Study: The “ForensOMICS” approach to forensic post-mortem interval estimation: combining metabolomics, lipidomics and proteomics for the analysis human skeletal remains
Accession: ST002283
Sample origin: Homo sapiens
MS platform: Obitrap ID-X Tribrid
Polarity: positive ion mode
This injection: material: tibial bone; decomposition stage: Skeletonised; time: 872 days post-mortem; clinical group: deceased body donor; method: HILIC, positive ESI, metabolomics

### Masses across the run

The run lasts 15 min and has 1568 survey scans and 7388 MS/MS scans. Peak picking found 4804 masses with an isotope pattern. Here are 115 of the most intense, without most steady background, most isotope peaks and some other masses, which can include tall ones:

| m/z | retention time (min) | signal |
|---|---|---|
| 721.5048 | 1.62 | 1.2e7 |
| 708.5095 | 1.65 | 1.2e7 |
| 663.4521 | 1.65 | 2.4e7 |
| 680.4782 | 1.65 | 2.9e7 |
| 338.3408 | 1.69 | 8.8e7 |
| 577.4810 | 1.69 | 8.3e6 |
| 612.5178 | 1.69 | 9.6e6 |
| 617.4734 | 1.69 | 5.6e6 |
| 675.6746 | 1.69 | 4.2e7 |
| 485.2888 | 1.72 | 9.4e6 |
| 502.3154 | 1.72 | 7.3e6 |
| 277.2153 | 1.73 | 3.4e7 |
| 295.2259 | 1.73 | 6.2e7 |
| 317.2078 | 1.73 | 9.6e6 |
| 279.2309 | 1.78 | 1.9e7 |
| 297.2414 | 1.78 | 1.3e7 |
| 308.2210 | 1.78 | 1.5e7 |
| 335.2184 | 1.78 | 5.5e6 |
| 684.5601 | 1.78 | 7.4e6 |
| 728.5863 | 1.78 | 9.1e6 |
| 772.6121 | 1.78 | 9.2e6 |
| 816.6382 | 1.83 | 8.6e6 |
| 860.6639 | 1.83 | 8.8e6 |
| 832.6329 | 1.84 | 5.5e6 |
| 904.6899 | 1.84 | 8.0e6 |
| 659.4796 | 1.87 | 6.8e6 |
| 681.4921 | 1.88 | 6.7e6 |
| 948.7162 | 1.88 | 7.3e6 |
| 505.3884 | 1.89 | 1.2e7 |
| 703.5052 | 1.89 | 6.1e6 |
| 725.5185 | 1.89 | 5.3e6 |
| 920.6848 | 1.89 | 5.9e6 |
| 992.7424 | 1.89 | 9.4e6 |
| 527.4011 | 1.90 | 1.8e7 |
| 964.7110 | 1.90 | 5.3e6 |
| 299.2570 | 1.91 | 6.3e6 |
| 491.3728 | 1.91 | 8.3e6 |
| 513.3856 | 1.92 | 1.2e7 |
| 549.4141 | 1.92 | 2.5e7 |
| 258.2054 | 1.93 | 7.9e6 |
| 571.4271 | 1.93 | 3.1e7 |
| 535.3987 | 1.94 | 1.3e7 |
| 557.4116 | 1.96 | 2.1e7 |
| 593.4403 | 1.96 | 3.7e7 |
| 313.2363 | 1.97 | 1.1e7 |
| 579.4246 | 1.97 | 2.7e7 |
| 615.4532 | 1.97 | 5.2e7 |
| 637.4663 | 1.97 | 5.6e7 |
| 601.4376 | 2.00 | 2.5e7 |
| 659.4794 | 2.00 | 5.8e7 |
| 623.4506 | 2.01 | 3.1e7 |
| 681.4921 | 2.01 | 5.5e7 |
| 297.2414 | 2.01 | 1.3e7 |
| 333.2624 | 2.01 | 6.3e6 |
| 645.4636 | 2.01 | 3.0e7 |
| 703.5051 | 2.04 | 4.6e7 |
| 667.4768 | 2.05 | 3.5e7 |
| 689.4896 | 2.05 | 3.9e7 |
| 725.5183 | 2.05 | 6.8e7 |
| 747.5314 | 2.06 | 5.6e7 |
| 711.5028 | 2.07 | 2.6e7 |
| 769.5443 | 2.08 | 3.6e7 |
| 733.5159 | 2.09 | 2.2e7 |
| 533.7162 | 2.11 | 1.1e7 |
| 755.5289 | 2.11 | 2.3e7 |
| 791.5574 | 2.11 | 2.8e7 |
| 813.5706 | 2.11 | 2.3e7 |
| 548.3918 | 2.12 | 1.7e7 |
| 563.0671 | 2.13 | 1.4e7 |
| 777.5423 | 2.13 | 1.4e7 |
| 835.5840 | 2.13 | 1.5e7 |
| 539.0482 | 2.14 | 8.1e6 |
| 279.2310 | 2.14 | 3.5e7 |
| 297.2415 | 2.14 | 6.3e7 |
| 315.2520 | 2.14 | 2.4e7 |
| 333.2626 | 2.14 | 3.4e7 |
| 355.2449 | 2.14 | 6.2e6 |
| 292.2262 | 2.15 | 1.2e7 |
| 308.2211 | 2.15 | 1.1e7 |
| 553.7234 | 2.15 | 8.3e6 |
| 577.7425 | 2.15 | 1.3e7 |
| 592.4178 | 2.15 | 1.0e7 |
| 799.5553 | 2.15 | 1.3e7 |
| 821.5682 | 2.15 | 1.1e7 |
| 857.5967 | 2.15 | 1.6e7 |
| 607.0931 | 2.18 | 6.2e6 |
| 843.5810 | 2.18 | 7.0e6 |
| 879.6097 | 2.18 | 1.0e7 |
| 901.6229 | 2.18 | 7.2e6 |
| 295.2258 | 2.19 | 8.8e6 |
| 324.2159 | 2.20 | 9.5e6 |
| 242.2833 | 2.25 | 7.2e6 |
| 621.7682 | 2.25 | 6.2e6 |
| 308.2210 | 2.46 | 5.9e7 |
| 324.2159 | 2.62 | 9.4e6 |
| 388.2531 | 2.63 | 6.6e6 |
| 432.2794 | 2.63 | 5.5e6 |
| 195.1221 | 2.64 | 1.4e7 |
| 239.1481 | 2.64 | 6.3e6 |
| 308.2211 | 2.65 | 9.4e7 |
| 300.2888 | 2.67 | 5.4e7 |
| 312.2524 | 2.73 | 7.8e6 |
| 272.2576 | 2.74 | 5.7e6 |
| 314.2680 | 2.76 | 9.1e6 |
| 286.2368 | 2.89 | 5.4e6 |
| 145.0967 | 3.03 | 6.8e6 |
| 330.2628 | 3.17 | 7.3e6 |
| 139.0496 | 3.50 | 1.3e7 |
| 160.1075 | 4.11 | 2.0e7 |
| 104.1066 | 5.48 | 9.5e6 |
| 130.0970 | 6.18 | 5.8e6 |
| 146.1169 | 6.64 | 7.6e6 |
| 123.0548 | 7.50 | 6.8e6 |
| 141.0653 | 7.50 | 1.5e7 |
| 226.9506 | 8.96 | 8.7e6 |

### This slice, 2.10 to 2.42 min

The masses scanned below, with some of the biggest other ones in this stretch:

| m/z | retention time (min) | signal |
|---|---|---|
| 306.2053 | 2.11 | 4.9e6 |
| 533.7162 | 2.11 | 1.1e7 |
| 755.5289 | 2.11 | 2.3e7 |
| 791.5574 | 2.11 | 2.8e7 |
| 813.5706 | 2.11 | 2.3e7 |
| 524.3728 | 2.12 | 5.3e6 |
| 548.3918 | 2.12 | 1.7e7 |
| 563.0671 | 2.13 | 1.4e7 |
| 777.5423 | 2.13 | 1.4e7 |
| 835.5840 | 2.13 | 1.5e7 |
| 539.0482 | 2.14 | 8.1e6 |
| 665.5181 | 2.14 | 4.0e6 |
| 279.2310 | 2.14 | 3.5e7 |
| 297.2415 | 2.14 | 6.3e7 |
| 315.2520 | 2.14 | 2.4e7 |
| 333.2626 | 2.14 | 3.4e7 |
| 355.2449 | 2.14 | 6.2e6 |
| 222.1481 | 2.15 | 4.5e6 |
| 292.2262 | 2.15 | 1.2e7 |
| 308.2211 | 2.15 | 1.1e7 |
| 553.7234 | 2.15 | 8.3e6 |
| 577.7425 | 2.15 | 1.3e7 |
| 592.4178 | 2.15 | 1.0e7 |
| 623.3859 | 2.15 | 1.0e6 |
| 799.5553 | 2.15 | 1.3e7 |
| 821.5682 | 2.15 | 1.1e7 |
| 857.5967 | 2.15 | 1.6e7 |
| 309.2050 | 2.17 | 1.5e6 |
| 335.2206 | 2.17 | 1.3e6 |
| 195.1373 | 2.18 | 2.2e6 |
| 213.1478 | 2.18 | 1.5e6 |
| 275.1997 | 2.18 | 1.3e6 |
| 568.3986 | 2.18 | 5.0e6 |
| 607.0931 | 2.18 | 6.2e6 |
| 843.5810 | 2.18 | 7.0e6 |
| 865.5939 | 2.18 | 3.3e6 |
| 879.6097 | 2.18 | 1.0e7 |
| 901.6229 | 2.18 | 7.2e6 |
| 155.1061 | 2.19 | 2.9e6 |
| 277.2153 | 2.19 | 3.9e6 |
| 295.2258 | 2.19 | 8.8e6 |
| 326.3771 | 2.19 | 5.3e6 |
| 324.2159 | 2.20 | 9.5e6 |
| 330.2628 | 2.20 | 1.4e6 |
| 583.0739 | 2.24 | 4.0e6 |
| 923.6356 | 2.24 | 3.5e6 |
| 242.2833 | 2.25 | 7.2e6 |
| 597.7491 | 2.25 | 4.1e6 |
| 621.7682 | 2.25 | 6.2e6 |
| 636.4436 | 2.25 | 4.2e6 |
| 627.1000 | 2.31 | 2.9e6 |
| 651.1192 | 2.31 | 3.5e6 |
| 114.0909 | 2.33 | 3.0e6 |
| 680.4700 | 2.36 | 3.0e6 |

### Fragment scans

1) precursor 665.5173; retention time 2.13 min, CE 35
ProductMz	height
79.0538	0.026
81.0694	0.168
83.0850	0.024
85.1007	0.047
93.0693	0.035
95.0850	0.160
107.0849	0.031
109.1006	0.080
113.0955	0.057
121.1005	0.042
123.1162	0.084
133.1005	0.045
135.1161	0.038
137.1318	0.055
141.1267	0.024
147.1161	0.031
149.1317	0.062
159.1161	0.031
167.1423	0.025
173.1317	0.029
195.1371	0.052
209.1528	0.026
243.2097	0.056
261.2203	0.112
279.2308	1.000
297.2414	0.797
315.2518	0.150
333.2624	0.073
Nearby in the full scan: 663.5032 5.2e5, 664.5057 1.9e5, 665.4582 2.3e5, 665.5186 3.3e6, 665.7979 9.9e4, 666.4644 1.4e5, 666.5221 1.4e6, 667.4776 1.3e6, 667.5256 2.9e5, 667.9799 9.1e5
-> Tentative composition C36H73O10+. Confidence 0.77.
Peak formulas, by exact mass:
- 333.2624 C18H37O5+
- 315.2518 C18H35O4+
- 297.2414 C18H33O3+
- 279.2308 C18H31O2+
- 261.2203 C18H29O+
- 243.2097 C18H27+
- 195.1371 C12H19O2+
- 149.1317 C11H17+
- 137.1318 C10H17+
- 133.1005 C10H13+
- 123.1162 C9H15+
- 121.1005 C9H13+
- 113.0955 C7H13O+
- 109.1006 C8H13+
- 95.0850 C7H11+
- 85.1007 C6H13+
- 81.0694 C6H9+

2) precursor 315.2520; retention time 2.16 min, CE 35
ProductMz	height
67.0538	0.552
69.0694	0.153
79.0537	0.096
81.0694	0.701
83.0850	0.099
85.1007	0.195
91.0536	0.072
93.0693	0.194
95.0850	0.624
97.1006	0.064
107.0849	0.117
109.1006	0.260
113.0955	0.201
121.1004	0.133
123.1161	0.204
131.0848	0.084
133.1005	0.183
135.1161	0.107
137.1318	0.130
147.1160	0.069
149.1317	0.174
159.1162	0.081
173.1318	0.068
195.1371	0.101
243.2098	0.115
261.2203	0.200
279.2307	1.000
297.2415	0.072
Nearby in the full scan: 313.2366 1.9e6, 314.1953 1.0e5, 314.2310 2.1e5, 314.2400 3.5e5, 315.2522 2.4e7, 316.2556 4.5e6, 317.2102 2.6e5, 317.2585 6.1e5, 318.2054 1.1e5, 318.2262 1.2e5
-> Ion C18H35O4+, likely [M+H]+ of C18H34O4; structure open. Confidence 0.93. Likely class: Fatty Acyls.
Peak formulas, by exact mass:
- 297.2415 C18H33O3+ loss of H2O
- 279.2307 C18H31O2+ loss of 2 H2O
- 261.2203 C18H29O+ loss of 3 H2O
- 243.2098 C18H27+
- 173.1318 C13H17+
- 159.1162 C12H15+
- 149.1317 C11H17+
- 147.1160 C11H15+
- 137.1318 C10H17+
- 135.1161 C10H15+
- 133.1005 C10H13+
- 131.0848 C10H11+
- 123.1161 C9H15+
- 121.1004 C9H13+
- 113.0955 C7H13O+
- 109.1006 C8H13+
- 107.0849 C8H11+
- 97.1006 C7H13+
- 95.0850 C7H11+
- 93.0693 C7H9+
- 91.0536 C7H7+
- 85.1007 C6H13+
- 83.0850 C6H11+
- 81.0694 C6H9+
- 79.0537 C6H7+
- 69.0694 C5H9+
- 67.0538 C5H7+

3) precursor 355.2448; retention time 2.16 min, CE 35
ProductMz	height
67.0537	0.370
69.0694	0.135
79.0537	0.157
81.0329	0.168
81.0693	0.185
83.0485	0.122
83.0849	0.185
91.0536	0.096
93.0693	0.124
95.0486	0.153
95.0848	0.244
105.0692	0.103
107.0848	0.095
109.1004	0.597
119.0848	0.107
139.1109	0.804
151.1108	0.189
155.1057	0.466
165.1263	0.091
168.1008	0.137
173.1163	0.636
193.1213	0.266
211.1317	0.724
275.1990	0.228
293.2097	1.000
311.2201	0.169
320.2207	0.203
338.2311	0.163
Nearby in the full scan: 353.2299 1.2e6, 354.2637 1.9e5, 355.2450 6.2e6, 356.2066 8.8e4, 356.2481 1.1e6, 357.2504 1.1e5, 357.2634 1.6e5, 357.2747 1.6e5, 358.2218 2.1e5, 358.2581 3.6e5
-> Ion C18H36NaO5+, likely [M+Na]+ of C18H36O5; structure open. Confidence 0.92. Likely class: Fatty Acyls. Another ion of the same compound would help confirm this.
Peak formulas, by exact mass:
- 193.1213 C12H17O2+
- 173.1163 C9H17O3+
- 165.1263 C11H17O+
- 155.1057 C9H15O2+
- 151.1108 C10H15O+
- 139.1109 C9H15O+
- 119.0848 C9H11+
- 109.1004 C8H13+
- 107.0848 C8H11+
- 105.0692 C8H9+
- 95.0848 C7H11+
- 95.0486 C6H7O+
- 93.0693 C7H9+
- 91.0536 C7H7+
- 83.0849 C6H11+
- 83.0485 C5H7O+
- 81.0693 C6H9+
- 81.0329 C5H5O+
- 79.0537 C6H7+
- 69.0694 C5H9+
- 67.0537 C5H7+

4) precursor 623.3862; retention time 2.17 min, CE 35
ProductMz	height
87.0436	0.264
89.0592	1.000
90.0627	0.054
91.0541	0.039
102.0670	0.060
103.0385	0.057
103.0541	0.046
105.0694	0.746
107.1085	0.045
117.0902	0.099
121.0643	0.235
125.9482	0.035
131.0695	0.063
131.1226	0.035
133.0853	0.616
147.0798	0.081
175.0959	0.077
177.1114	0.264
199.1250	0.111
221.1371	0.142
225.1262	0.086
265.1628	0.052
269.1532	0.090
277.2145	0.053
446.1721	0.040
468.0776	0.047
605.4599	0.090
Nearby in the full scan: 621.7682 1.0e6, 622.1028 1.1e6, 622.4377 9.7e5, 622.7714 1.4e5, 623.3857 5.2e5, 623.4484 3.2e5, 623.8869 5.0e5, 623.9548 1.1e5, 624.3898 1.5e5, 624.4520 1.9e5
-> Likely multiply charged ion. Another ion of the same compound would help confirm this. Confidence 0.90. The spectrum may be mixed.

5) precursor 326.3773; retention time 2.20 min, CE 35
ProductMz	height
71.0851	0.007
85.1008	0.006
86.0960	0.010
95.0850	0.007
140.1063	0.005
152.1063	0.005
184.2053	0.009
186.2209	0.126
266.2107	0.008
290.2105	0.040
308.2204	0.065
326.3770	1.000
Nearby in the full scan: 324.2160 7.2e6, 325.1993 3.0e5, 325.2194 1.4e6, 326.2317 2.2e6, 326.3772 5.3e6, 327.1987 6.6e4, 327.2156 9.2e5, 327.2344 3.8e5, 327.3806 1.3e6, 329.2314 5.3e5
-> Tentatively Didecyl-dimethylammonium, CCCCCCCCCC[N+](C)(C)CCCCCCCCCC or a related isomer (C22H48N, [M]+). Confidence 0.61. Likely class: Organonitrogen compounds.
Peak formulas, by exact mass:
- 326.3770 C22H48N+ (precursor)
- 186.2209 C12H28N+
- 184.2053 C12H26N+
- 86.0960 C5H12N+
- 85.1008 C6H13+
- 71.0851 C5H11+

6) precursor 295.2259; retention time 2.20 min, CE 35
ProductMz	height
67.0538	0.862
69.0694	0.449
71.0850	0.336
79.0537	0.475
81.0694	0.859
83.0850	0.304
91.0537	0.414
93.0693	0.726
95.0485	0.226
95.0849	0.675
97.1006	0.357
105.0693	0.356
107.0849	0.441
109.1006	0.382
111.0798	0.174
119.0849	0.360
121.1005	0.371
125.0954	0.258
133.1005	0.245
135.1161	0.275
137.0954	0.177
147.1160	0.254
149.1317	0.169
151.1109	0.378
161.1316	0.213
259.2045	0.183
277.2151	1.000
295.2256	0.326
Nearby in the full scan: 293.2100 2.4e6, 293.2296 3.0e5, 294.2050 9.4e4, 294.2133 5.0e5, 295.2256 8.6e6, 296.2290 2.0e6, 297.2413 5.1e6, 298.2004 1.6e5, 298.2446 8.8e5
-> Composition C18H31O3+; not identified further. Confidence 1.00. Likely class: Fatty Acyls.
Peak formulas, by exact mass:
- 295.2256 C18H31O3+ (precursor)
- 277.2151 C18H29O2+ loss of H2O
- 259.2045 C18H27O+ loss of 2 H2O
- 161.1316 C12H17+
- 151.1109 C10H15O+
- 149.1317 C11H17+
- 147.1160 C11H15+
- 137.0954 C9H13O+
- 135.1161 C10H15+
- 133.1005 C10H13+
- 125.0954 C8H13O+
- 121.1005 C9H13+
- 119.0849 C9H11+
- 111.0798 C7H11O+
- 109.1006 C8H13+
- 107.0849 C8H11+
- 105.0693 C8H9+
- 97.1006 C7H13+
- 95.0849 C7H11+
- 95.0485 C6H7O+
- 93.0693 C7H9+
- 91.0537 C7H7+
- 83.0850 C6H11+
- 81.0694 C6H9+
- 79.0537 C6H7+
- 71.0850 C5H11+
- 69.0694 C5H9+
- 67.0538 C5H7+

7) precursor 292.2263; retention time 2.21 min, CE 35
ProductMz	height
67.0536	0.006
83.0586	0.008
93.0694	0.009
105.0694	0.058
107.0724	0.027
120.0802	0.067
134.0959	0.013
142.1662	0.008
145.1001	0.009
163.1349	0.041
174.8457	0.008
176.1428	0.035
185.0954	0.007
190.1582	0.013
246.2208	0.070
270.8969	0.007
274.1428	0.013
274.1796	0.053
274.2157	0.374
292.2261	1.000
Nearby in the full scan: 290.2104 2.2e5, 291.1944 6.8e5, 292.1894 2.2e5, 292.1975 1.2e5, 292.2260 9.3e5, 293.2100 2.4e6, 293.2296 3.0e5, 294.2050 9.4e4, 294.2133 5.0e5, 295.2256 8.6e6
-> Ion C18H30NO2+, likely [M+H]+ of C18H29NO2; structure open. Confidence 0.96.
Peak formulas, by exact mass:
- 292.2261 C18H30NO2+ (precursor)
- 274.2157 C18H28NO+ loss of H2O
- 246.2208 C17H28N+ loss of CH2O2
- 176.1428 C12H18N+
- 163.1349 C11H17N+•
- 120.0802 C8H10N+
- 105.0694 C8H9+

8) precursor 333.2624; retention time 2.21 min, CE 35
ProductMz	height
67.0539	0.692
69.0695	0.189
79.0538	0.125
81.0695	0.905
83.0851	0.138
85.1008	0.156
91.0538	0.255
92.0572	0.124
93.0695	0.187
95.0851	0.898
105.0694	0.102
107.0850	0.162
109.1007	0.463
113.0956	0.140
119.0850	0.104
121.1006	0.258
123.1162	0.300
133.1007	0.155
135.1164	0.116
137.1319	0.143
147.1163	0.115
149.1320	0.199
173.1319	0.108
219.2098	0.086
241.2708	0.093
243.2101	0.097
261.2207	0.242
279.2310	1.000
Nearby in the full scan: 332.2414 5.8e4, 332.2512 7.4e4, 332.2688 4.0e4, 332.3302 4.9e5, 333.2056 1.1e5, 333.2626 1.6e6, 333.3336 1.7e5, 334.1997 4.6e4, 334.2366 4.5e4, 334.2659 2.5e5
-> Elutes with scan 3, and together they fit one molecule, C18H36O5, as [M+Na]+ there and [M+H]+ here. That would make the ion C18H37O5+.
Peak formulas, by exact mass:
- 279.2310 C18H31O2+ loss of 3 H2O
- 261.2207 C18H29O+
- 243.2101 C18H27+
- 219.2098 C16H27+
- 173.1319 C13H17+
- 149.1320 C11H17+
- 147.1163 C11H15+
- 137.1319 C10H17+
- 135.1164 C10H15+
- 133.1007 C10H13+
- 123.1162 C9H15+
- 121.1006 C9H13+
- 119.0850 C9H11+
- 113.0956 C7H13O+
- 109.1007 C8H13+
- 107.0850 C8H11+
- 105.0694 C8H9+
- 95.0851 C7H11+
- 93.0695 C7H9+
- 91.0538 C7H7+
- 85.1008 C6H13+
- 83.0851 C6H11+
- 81.0695 C6H9+
- 79.0538 C6H7+
- 69.0695 C5H9+
- 67.0539 C5H7+

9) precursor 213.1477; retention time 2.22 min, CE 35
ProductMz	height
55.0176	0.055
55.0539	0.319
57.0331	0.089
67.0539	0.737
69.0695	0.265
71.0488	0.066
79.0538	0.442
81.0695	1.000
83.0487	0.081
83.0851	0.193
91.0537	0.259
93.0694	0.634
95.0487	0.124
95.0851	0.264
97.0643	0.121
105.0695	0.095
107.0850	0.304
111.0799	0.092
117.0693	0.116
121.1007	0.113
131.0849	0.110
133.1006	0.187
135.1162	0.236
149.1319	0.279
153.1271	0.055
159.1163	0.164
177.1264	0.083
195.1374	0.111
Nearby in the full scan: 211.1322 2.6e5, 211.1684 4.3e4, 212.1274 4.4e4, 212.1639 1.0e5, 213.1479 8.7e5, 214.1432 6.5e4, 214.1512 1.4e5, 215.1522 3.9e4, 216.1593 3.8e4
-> Composition C12H21O3+; not identified further. Confidence 1.00.
Peak formulas, by exact mass:
- 195.1374 C12H19O2+ loss of H2O
- 177.1264 C12H17O+ loss of 2 H2O
- 159.1163 C12H15+ loss of 3 H2O
- 153.1271 C10H17O+ loss of C2H4O2
- 149.1319 C11H17+ loss of CH2O2 + H2O
- 135.1162 C10H15+ loss of C2H6O3
- 133.1006 C10H13+
- 131.0849 C10H11+
- 121.1007 C9H13+ loss of C3H8O3
- 117.0693 C9H9+
- 111.0799 C7H11O+
- 107.0850 C8H11+
- 105.0695 C8H9+
- 97.0643 C6H9O+
- 95.0851 C7H11+
- 95.0487 C6H7O+
- 93.0694 C7H9+
- 91.0537 C7H7+
- 83.0851 C6H11+
- 83.0487 C5H7O+
- 81.0695 C6H9+
- 79.0538 C6H7+
- 71.0488 C4H7O+
- 69.0695 C5H9+
- 67.0539 C5H7+
- 57.0331 C3H5O+
- 55.0539 C4H7+
- 55.0176 C3H3O+

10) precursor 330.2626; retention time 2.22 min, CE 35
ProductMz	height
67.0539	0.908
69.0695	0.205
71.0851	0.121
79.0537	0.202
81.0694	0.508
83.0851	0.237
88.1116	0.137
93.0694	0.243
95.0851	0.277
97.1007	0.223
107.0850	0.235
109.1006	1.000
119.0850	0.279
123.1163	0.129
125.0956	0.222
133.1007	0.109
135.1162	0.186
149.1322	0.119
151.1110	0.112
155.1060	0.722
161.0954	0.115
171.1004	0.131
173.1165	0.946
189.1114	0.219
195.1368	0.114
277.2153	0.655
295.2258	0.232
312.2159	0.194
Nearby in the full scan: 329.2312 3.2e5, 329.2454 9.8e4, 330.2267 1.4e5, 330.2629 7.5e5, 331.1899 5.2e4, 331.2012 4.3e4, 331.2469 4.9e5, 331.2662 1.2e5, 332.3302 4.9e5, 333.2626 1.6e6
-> Composition C18H36NO4+; not identified further. Confidence 1.00.
Peak formulas, by exact mass:
- 295.2258 C18H31O3+ loss of H2O + NH3
- 277.2153 C18H29O2+ loss of 2 H2O + NH3
- 189.1114 C9H17O4+
- 173.1165 C9H17O3+
- 171.1004 C9H15O3+
- 161.0954 C11H13O+
- 155.1060 C9H15O2+
- 151.1110 C10H15O+
- 149.1322 C11H17+
- 135.1162 C10H15+
- 133.1007 C10H13+
- 125.0956 C8H13O+
- 123.1163 C9H15+
- 119.0850 C9H11+
- 109.1006 C8H13+
- 107.0850 C8H11+
- 97.1007 C7H13+
- 95.0851 C7H11+
- 93.0694 C7H9+
- 83.0851 C6H11+
- 81.0694 C6H9+
- 79.0537 C6H7+
- 71.0851 C5H11+
- 69.0695 C5H9+
- 67.0539 C5H7+

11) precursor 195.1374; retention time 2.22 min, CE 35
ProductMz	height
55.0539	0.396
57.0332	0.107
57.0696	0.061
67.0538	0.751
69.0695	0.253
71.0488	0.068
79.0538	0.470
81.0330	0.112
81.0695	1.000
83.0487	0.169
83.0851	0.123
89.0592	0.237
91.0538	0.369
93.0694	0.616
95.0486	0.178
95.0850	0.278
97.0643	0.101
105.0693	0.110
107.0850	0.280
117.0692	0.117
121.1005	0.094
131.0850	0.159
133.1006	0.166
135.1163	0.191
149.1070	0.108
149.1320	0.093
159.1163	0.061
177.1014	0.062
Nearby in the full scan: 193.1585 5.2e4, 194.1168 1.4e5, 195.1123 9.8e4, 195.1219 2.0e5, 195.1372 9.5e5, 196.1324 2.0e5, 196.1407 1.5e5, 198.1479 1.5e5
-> Elutes with scan 9, whose fragments include this mass, so it may be a piece formed before the scan. Without that clue: Composition C12H19O2+; not identified further. Confidence 1.00.
Peak formulas, by exact mass:
- 159.1163 C12H15+ loss of 2 H2O
- 149.1320 C11H17+ loss of CH2O2
- 135.1163 C10H15+ loss of C2H4O2
- 133.1006 C10H13+ loss of C2H6O2
- 131.0850 C10H11+
- 121.1005 C9H13+ loss of C3H6O2
- 117.0692 C9H9+
- 107.0850 C8H11+ loss of C4H8O2
- 105.0693 C8H9+ loss of C4H10O2
- 97.0643 C6H9O+ loss of C6H10O
- 95.0850 C7H11+
- 95.0486 C6H7O+
- 93.0694 C7H9+
- 91.0538 C7H7+
- 83.0851 C6H11+
- 83.0487 C5H7O+
- 81.0695 C6H9+
- 81.0330 C5H5O+
- 79.0538 C6H7+
- 71.0488 C4H7O+
- 69.0695 C5H9+
- 67.0538 C5H7+
- 57.0696 C4H9+
- 57.0332 C3H5O+
- 55.0539 C4H7+

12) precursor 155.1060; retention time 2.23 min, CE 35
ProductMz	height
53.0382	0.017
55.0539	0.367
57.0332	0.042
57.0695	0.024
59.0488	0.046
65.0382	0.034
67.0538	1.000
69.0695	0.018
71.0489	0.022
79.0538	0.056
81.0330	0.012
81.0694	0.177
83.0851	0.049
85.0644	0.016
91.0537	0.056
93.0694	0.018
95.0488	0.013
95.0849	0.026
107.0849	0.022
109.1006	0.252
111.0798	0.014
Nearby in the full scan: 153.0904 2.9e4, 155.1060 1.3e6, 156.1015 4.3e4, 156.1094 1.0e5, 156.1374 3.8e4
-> Composition C9H15O2+; not identified further. Confidence 1.00.
Peak formulas, by exact mass:
- 109.1006 C8H13+ loss of CH2O2
- 91.0537 C7H7+
- 83.0851 C6H11+ loss of C3H4O2
- 81.0694 C6H9+ loss of C3H6O2
- 79.0538 C6H7+ loss of C3H8O2
- 67.0538 C5H7+ loss of C4H8O2
- 59.0488 C3H7O+ loss of C6H8O
- 57.0332 C3H5O+ loss of C6H10O
- 55.0539 C4H7+

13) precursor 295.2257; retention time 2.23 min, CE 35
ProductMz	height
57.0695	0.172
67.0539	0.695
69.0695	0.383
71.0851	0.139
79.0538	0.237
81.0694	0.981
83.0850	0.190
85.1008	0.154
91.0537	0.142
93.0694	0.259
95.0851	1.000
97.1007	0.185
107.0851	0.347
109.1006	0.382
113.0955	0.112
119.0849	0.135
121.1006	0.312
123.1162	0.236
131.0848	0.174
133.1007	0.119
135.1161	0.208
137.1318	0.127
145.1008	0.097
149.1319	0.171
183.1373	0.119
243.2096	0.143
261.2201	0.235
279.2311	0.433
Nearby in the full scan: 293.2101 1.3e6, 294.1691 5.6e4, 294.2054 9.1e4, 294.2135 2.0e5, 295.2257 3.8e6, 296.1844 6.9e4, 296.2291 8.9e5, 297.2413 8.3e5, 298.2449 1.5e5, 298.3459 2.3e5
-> Appears at about the same time as scan 10, and together they fit one molecule, C18H32O4, as [M+NH4]+ there and [M+H-H2O]+ here. That would make the ion C18H31O3+.
Peak formulas, by exact mass:
- 183.1373 C11H19O2+
- 149.1319 C11H17+
- 145.1008 C11H13+
- 137.1318 C10H17+
- 135.1161 C10H15+
- 133.1007 C10H13+
- 131.0848 C10H11+
- 123.1162 C9H15+
- 121.1006 C9H13+
- 119.0849 C9H11+
- 113.0955 C7H13O+
- 109.1006 C8H13+
- 107.0851 C8H11+
- 97.1007 C7H13+
- 95.0851 C7H11+
- 93.0694 C7H9+
- 91.0537 C7H7+
- 85.1008 C6H13+
- 83.0850 C6H11+
- 81.0694 C6H9+
- 79.0538 C6H7+
- 71.0851 C5H11+
- 69.0695 C5H9+
- 67.0539 C5H7+
- 57.0695 C4H9+

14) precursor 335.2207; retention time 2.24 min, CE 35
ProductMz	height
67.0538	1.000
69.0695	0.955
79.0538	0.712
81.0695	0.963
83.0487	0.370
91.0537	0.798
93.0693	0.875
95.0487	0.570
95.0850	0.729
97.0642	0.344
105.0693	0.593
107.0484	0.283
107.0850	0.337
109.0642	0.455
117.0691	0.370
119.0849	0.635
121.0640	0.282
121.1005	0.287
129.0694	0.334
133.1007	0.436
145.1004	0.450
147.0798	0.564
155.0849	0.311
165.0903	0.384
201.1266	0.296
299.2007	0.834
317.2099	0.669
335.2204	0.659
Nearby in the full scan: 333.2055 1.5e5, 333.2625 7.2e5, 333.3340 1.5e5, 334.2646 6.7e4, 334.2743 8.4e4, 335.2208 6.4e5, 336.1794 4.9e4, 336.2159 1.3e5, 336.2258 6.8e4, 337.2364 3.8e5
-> Composition C20H31O4+; not identified further. Confidence 1.00.
Peak formulas, by exact mass:
- 335.2204 C20H31O4+ (precursor)
- 317.2099 C20H29O3+ loss of H2O
- 201.1266 C14H17O+
- 165.0903 C10H13O2+
- 155.0849 C12H11+
- 147.0798 C10H11O+
- 145.1004 C11H13+
- 133.1007 C10H13+
- 129.0694 C10H9+
- 121.1005 C9H13+
- 121.0640 C8H9O+
- 119.0849 C9H11+
- 117.0691 C9H9+
- 109.0642 C7H9O+
- 107.0850 C8H11+
- 107.0484 C7H7O+
- 105.0693 C8H9+
- 97.0642 C6H9O+
- 95.0850 C7H11+
- 95.0487 C6H7O+
- 93.0693 C7H9+
- 91.0537 C7H7+
- 83.0487 C5H7O+
- 81.0695 C6H9+
- 79.0538 C6H7+
- 69.0695 C5H9+
- 67.0538 C5H7+

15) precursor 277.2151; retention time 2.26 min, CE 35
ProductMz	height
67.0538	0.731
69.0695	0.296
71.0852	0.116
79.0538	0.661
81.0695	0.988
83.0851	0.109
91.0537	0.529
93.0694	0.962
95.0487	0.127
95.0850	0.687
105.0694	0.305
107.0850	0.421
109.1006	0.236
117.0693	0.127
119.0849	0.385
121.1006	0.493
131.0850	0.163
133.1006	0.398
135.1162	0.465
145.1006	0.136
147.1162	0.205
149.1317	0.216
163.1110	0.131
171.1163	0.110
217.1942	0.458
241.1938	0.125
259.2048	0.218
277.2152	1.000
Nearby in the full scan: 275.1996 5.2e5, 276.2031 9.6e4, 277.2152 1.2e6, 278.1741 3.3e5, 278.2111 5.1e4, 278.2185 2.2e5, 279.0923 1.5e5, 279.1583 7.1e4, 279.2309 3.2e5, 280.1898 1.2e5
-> Appears at about the same time as scan 6, whose fragments include this mass, so it may be a piece broken off in the ion source. Without that clue: Composition C18H29O2+; not identified further. Confidence 1.00.
Peak formulas, by exact mass:
- 277.2152 C18H29O2+ (precursor)
- 259.2048 C18H27O+ loss of H2O
- 241.1938 C18H25+ loss of 2 H2O
- 217.1942 C16H25+ loss of C2H4O2
- 163.1110 C11H15O+
- 149.1317 C11H17+
- 147.1162 C11H15+
- 145.1006 C11H13+
- 135.1162 C10H15+
- 133.1006 C10H13+
- 131.0850 C10H11+
- 121.1006 C9H13+
- 119.0849 C9H11+
- 117.0693 C9H9+
- 109.1006 C8H13+
- 107.0850 C8H11+
- 105.0694 C8H9+
- 95.0850 C7H11+
- 95.0487 C6H7O+
- 93.0694 C7H9+
- 91.0537 C7H7+
- 83.0851 C6H11+
- 81.0695 C6H9+
- 79.0538 C6H7+
- 71.0852 C5H11+
- 69.0695 C5H9+
- 67.0538 C5H7+

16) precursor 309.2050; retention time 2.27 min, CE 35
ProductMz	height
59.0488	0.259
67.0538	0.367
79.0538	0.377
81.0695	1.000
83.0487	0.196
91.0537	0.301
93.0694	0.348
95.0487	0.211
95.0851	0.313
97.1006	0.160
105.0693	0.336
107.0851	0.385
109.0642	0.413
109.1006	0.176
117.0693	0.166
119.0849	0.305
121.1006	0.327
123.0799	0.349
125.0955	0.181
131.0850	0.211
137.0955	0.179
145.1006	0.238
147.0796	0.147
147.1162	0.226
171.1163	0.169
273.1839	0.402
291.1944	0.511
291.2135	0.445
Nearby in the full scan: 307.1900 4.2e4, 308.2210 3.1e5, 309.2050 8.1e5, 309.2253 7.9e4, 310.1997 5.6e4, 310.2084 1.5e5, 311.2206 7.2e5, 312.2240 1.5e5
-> Composition C18H29O4+; not identified further. Confidence 1.00.
Peak formulas, by exact mass:
- 291.1944 C18H27O3+ loss of H2O
- 273.1839 C18H25O2+ loss of 2 H2O
- 147.1162 C11H15+
- 147.0796 C10H11O+
- 145.1006 C11H13+
- 137.0955 C9H13O+
- 131.0850 C10H11+
- 125.0955 C8H13O+
- 123.0799 C8H11O+
- 121.1006 C9H13+
- 119.0849 C9H11+
- 117.0693 C9H9+
- 109.1006 C8H13+
- 109.0642 C7H9O+
- 107.0851 C8H11+
- 105.0693 C8H9+
- 97.1006 C7H13+
- 95.0851 C7H11+
- 95.0487 C6H7O+
- 93.0694 C7H9+
- 91.0537 C7H7+
- 83.0487 C5H7O+
- 81.0695 C6H9+
- 79.0538 C6H7+
- 67.0538 C5H7+
- 59.0488 C3H7O+

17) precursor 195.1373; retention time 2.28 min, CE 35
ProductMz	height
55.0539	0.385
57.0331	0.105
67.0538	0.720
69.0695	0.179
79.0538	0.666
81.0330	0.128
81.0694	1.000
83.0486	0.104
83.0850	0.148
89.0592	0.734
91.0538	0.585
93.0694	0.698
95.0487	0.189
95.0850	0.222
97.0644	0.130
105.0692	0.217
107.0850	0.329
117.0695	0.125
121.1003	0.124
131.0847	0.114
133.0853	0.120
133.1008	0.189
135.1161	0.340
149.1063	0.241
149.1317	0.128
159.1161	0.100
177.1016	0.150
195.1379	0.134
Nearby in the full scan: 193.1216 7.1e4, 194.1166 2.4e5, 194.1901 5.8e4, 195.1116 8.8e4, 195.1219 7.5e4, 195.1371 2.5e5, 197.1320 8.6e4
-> Appears at about the same time as scan 9, which has this ion among its fragments, so it may be a piece formed before the scan. Without that clue: Composition C12H19O2+; not identified further. Confidence 1.00.
Peak formulas, by exact mass:
- 195.1379 C12H19O2+ (precursor)
- 159.1161 C12H15+ loss of 2 H2O
- 149.1317 C11H17+ loss of CH2O2
- 135.1161 C10H15+ loss of C2H4O2
- 133.1008 C10H13+ loss of C2H6O2
- 131.0847 C10H11+
- 121.1003 C9H13+ loss of C3H6O2
- 117.0695 C9H9+
- 107.0850 C8H11+ loss of C4H8O2
- 105.0692 C8H9+ loss of C4H10O2
- 97.0644 C6H9O+ loss of C6H10O
- 95.0850 C7H11+
- 95.0487 C6H7O+
- 93.0694 C7H9+
- 91.0538 C7H7+
- 83.0850 C6H11+
- 83.0486 C5H7O+
- 81.0694 C6H9+
- 81.0330 C5H5O+
- 79.0538 C6H7+
- 69.0695 C5H9+
- 67.0538 C5H7+
- 57.0331 C3H5O+
- 55.0539 C4H7+

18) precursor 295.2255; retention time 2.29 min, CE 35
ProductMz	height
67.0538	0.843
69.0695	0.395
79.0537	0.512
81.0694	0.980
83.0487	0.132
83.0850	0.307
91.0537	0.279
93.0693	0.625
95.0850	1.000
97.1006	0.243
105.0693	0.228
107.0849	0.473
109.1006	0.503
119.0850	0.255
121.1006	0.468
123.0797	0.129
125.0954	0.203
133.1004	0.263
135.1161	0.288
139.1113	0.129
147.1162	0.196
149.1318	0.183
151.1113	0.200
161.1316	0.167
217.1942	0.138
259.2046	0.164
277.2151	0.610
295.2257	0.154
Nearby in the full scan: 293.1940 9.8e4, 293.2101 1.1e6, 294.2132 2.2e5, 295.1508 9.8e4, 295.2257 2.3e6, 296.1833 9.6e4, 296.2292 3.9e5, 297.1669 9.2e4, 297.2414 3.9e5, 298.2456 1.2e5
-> Comes out with scan 10, and the two masses fit one molecule, C18H32O4, as [M+NH4]+ there and [M+H-H2O]+ here. The ion is then C18H31O3+.
Peak formulas, by exact mass:
- 295.2257 C18H31O3+ (precursor)
- 277.2151 C18H29O2+ loss of H2O
- 259.2046 C18H27O+ loss of 2 H2O
- 217.1942 C16H25+ loss of C2H6O3
- 161.1316 C12H17+
- 151.1113 C10H15O+
- 149.1318 C11H17+
- 147.1162 C11H15+
- 139.1113 C9H15O+
- 135.1161 C10H15+
- 133.1004 C10H13+
- 125.0954 C8H13O+
- 123.0797 C8H11O+
- 121.1006 C9H13+
- 119.0850 C9H11+
- 109.1006 C8H13+
- 107.0849 C8H11+
- 105.0693 C8H9+
- 97.1006 C7H13+
- 95.0850 C7H11+
- 93.0693 C7H9+
- 91.0537 C7H7+
- 83.0850 C6H11+
- 83.0487 C5H7O+
- 81.0694 C6H9+
- 79.0537 C6H7+
- 69.0695 C5H9+
- 67.0538 C5H7+

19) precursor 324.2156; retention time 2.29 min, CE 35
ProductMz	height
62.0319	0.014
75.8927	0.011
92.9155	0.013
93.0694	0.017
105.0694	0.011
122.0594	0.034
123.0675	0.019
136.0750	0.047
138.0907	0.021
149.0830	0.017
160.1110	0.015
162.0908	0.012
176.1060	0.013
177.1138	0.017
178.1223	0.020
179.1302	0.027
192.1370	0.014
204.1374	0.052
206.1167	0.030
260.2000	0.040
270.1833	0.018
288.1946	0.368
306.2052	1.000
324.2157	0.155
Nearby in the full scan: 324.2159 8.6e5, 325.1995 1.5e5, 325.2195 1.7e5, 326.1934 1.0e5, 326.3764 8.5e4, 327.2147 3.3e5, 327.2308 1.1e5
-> Ion C18H30NO4+, likely [M+H]+ of C18H29NO4; structure open. Confidence 0.99.
Peak formulas, by exact mass:
- 324.2157 C18H30NO4+ (precursor)
- 306.2052 C18H28NO3+ loss of H2O
- 288.1946 C18H26NO2+ loss of 2 H2O
- 260.2000 C17H26NO+ loss of CH2O2 + H2O
- 204.1374 C13H18NO+
- 136.0750 C8H10NO+

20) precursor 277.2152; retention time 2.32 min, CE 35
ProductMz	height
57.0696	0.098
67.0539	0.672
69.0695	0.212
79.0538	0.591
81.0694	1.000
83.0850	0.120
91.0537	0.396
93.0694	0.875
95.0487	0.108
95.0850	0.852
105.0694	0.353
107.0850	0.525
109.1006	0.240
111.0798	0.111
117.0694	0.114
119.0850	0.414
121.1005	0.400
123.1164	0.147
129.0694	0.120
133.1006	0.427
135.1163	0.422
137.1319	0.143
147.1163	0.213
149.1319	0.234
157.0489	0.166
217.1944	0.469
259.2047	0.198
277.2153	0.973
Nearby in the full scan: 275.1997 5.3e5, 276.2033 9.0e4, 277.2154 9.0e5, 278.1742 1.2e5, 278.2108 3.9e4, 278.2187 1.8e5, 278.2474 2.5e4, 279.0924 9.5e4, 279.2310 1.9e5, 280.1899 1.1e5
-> Appears at about the same time as scan 6, whose fragments include this mass, so it may be a piece broken off in the ion source. Going by this scan only: Composition C18H29O2+; not identified further. Confidence 1.00.
Peak formulas, by exact mass:
- 277.2153 C18H29O2+ (precursor)
- 259.2047 C18H27O+ loss of H2O
- 217.1944 C16H25+ loss of C2H4O2
- 149.1319 C11H17+
- 147.1163 C11H15+
- 137.1319 C10H17+
- 135.1163 C10H15+
- 133.1006 C10H13+
- 129.0694 C10H9+
- 123.1164 C9H15+
- 121.1005 C9H13+
- 119.0850 C9H11+
- 117.0694 C9H9+
- 111.0798 C7H11O+
- 109.1006 C8H13+
- 107.0850 C8H11+
- 105.0694 C8H9+
- 95.0850 C7H11+
- 95.0487 C6H7O+
- 93.0694 C7H9+
- 91.0537 C7H7+
- 83.0850 C6H11+
- 81.0694 C6H9+
- 79.0538 C6H7+
- 69.0695 C5H9+
- 67.0539 C5H7+
- 57.0696 C4H9+

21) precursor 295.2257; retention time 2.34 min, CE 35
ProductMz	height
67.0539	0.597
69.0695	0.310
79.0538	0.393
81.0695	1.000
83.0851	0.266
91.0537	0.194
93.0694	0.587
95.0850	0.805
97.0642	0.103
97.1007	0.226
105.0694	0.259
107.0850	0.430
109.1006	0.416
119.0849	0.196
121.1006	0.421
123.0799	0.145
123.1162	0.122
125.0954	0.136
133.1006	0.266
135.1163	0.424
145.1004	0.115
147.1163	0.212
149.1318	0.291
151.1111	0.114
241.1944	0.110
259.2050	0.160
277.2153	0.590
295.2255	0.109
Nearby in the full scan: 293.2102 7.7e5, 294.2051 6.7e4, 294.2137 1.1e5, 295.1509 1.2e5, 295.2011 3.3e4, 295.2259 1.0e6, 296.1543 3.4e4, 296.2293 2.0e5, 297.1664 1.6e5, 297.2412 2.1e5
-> Elutes with scan 10, and the two masses fit one molecule, C18H32O4, as [M+NH4]+ there and [M+H-H2O]+ here. That would make the ion C18H31O3+.
Peak formulas, by exact mass:
- 295.2255 C18H31O3+ (precursor)
- 277.2153 C18H29O2+ loss of H2O
- 259.2050 C18H27O+ loss of 2 H2O
- 241.1944 C18H25+ loss of 3 H2O
- 151.1111 C10H15O+
- 149.1318 C11H17+
- 147.1163 C11H15+
- 145.1004 C11H13+
- 135.1163 C10H15+
- 133.1006 C10H13+
- 125.0954 C8H13O+
- 123.1162 C9H15+
- 123.0799 C8H11O+
- 121.1006 C9H13+
- 119.0849 C9H11+
- 109.1006 C8H13+
- 107.0850 C8H11+
- 105.0694 C8H9+
- 97.1007 C7H13+
- 97.0642 C6H9O+
- 95.0850 C7H11+
- 93.0694 C7H9+
- 91.0537 C7H7+
- 83.0851 C6H11+
- 81.0695 C6H9+
- 79.0538 C6H7+
- 69.0695 C5H9+
- 67.0539 C5H7+

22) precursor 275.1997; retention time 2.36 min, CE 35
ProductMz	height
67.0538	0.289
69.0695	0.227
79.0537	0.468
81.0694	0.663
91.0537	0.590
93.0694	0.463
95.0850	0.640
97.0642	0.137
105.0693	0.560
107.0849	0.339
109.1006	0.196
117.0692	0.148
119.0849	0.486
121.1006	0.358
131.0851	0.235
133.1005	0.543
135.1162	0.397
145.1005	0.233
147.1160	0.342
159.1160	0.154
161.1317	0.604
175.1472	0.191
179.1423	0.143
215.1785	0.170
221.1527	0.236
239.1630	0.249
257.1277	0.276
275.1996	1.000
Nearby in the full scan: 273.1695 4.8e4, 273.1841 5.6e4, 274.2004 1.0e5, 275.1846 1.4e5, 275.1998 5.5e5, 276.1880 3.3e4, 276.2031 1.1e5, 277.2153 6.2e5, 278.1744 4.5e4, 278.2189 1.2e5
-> Composition C18H27O2+; not identified further. Confidence 1.00.
Peak formulas, by exact mass:
- 275.1996 C18H27O2+ (precursor)
- 221.1527 C14H21O2+ loss of C4H6
- 215.1785 C16H23+ loss of C2H4O2
- 179.1423 C12H19O+ loss of C6H8O
- 175.1472 C13H19+
- 161.1317 C12H17+
- 159.1160 C12H15+
- 147.1160 C11H15+
- 145.1005 C11H13+
- 135.1162 C10H15+
- 133.1005 C10H13+
- 131.0851 C10H11+
- 121.1006 C9H13+
- 119.0849 C9H11+
- 117.0692 C9H9+
- 109.1006 C8H13+
- 107.0849 C8H11+
- 105.0693 C8H9+
- 97.0642 C6H9O+
- 95.0850 C7H11+
- 93.0694 C7H9+
- 91.0537 C7H7+
- 81.0694 C6H9+
- 79.0537 C6H7+
- 69.0695 C5H9+
- 67.0538 C5H7+

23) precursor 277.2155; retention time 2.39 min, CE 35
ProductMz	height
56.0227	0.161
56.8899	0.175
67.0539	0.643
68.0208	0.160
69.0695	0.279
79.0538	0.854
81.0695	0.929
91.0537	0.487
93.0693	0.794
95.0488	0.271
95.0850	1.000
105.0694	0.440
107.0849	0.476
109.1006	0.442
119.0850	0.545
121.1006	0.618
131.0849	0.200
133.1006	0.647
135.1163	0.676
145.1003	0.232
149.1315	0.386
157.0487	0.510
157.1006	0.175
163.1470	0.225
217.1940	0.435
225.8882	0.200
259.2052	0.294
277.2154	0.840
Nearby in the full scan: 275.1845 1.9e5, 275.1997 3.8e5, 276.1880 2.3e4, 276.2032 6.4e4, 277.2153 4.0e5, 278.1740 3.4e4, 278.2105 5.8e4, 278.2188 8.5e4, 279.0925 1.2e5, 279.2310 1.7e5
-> Elutes with scan 6, whose fragments include this mass, so it may be a piece broken off in the ion source. Without that clue: Composition C18H29O2+; not identified further. Confidence 1.00.
Peak formulas, by exact mass:
- 277.2154 C18H29O2+ (precursor)
- 259.2052 C18H27O+ loss of H2O
- 217.1940 C16H25+ loss of C2H4O2
- 163.1470 C12H19+
- 149.1315 C11H17+
- 145.1003 C11H13+
- 135.1163 C10H15+
- 133.1006 C10H13+
- 131.0849 C10H11+
- 121.1006 C9H13+
- 119.0850 C9H11+
- 109.1006 C8H13+
- 107.0849 C8H11+
- 105.0694 C8H9+
- 95.0850 C7H11+
- 95.0488 C6H7O+
- 93.0693 C7H9+
- 91.0537 C7H7+
- 81.0695 C6H9+
- 79.0538 C6H7+
- 69.0695 C5H9+
- 67.0539 C5H7+

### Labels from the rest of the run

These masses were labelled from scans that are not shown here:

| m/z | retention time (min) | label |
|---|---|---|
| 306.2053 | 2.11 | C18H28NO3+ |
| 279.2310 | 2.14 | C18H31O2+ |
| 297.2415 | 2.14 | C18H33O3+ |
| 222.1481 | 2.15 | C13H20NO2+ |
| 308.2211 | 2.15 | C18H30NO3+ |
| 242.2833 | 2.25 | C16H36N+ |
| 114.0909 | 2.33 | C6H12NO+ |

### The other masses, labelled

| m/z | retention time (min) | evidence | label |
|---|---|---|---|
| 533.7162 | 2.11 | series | probably an ethoxylated polymer, in a series 44.026 Da apart in neutral mass |
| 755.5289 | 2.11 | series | probably an ethoxylated polymer, in a series 44.026 Da apart in neutral mass |
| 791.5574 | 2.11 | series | probably an ethoxylated polymer, in a series 44.026 Da apart in neutral mass |
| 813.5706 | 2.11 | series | probably an ethoxylated polymer, in a series 44.026 Da apart in neutral mass |
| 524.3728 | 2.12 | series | probably an ethoxylated polymer, in a series 44.026 Da apart in neutral mass |
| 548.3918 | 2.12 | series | probably an ethoxylated polymer, in a series 44.026 Da apart in neutral mass |
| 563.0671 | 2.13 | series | probably an ethoxylated polymer, in a series 44.026 Da apart in neutral mass |
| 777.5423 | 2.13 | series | probably an ethoxylated polymer, in a series 44.026 Da apart in neutral mass |
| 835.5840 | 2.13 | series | probably an ethoxylated polymer, in a series 44.026 Da apart in neutral mass |
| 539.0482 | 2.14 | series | probably an ethoxylated polymer, in a series 44.026 Da apart in neutral mass |
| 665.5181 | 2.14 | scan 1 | tentatively C36H73O10+ |
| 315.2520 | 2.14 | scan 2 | probably C18H34O4 [M+H]+ |
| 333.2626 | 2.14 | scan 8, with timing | probably [M+H]+ of the molecule that gives 355.2449 (C18H36O5) |
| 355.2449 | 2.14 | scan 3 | probably C18H36O5 [M+Na]+ |
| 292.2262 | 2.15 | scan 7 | probably C18H29NO2 [M+H]+ |
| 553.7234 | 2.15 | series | probably an ethoxylated polymer, in a series 44.026 Da apart in neutral mass |
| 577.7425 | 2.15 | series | probably an ethoxylated polymer, in a series 44.026 Da apart in neutral mass |
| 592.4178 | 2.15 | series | probably an ethoxylated polymer, in a series 44.026 Da apart in neutral mass |
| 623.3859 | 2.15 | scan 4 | probably a multiply charged ion, in a PEG-type series, so probably a contaminant |
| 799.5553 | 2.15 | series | probably an ethoxylated polymer, in a series 44.026 Da apart in neutral mass |
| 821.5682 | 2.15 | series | probably an ethoxylated polymer, in a series 44.026 Da apart in neutral mass |
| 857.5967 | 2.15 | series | probably an ethoxylated polymer, in a series 44.026 Da apart in neutral mass |
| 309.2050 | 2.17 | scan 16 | C18H29O4+ |
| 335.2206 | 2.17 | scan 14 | C20H31O4+ |
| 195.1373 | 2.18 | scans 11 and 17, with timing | C12H19O2+, probably an in-source fragment of the molecule that gives 213.1478 (C12H21O3+) |
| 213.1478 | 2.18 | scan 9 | C12H21O3+ |
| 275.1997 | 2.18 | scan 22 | C18H27O2+ |
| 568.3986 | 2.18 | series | probably an ethoxylated polymer, in a series 44.026 Da apart in neutral mass |
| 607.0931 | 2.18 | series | probably an ethoxylated polymer, in a series 44.026 Da apart in neutral mass |
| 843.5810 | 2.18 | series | probably an ethoxylated polymer, in a series 44.026 Da apart in neutral mass |
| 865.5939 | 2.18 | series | probably an ethoxylated polymer, in a series 44.026 Da apart in neutral mass |
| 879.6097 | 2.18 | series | probably an ethoxylated polymer, in a series 44.026 Da apart in neutral mass |
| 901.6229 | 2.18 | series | probably an ethoxylated polymer, in a series 44.026 Da apart in neutral mass |
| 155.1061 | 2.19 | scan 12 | C9H15O2+ |
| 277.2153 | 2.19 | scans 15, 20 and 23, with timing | C18H29O2+, probably an in-source fragment of the molecule that gives 295.2258 (C18H31O3+) |
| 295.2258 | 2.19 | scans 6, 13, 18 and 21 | C18H31O3+ |
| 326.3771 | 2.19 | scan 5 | tentatively Didecyl-dimethylammonium or an isomer, C22H48N [M]+, usually a lab contaminant |
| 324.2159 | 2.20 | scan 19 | probably C18H29NO4 [M+H]+ |
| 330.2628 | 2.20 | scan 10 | C18H36NO4+ |
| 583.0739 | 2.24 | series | probably an ethoxylated polymer, in a series 44.026 Da apart in neutral mass |
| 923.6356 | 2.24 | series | probably an ethoxylated polymer, in a series 44.026 Da apart in neutral mass |
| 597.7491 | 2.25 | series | probably an ethoxylated polymer, in a series 44.026 Da apart in neutral mass |
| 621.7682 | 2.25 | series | probably an ethoxylated polymer, in a series 44.026 Da apart in neutral mass |
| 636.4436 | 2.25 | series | probably an ethoxylated polymer, in a series 44.026 Da apart in neutral mass |
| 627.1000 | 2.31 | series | probably an ethoxylated polymer, in a series 44.026 Da apart in neutral mass |
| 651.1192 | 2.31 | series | probably an ethoxylated polymer, in a series 44.026 Da apart in neutral mass |
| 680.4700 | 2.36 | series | probably an ethoxylated polymer, in a series 44.026 Da apart in neutral mass |

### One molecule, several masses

- At 2.14 min, 2 masses probably come from one molecule, C18H36O5: 355.2449 [M+Na]+ and 333.2626 [M+H]+.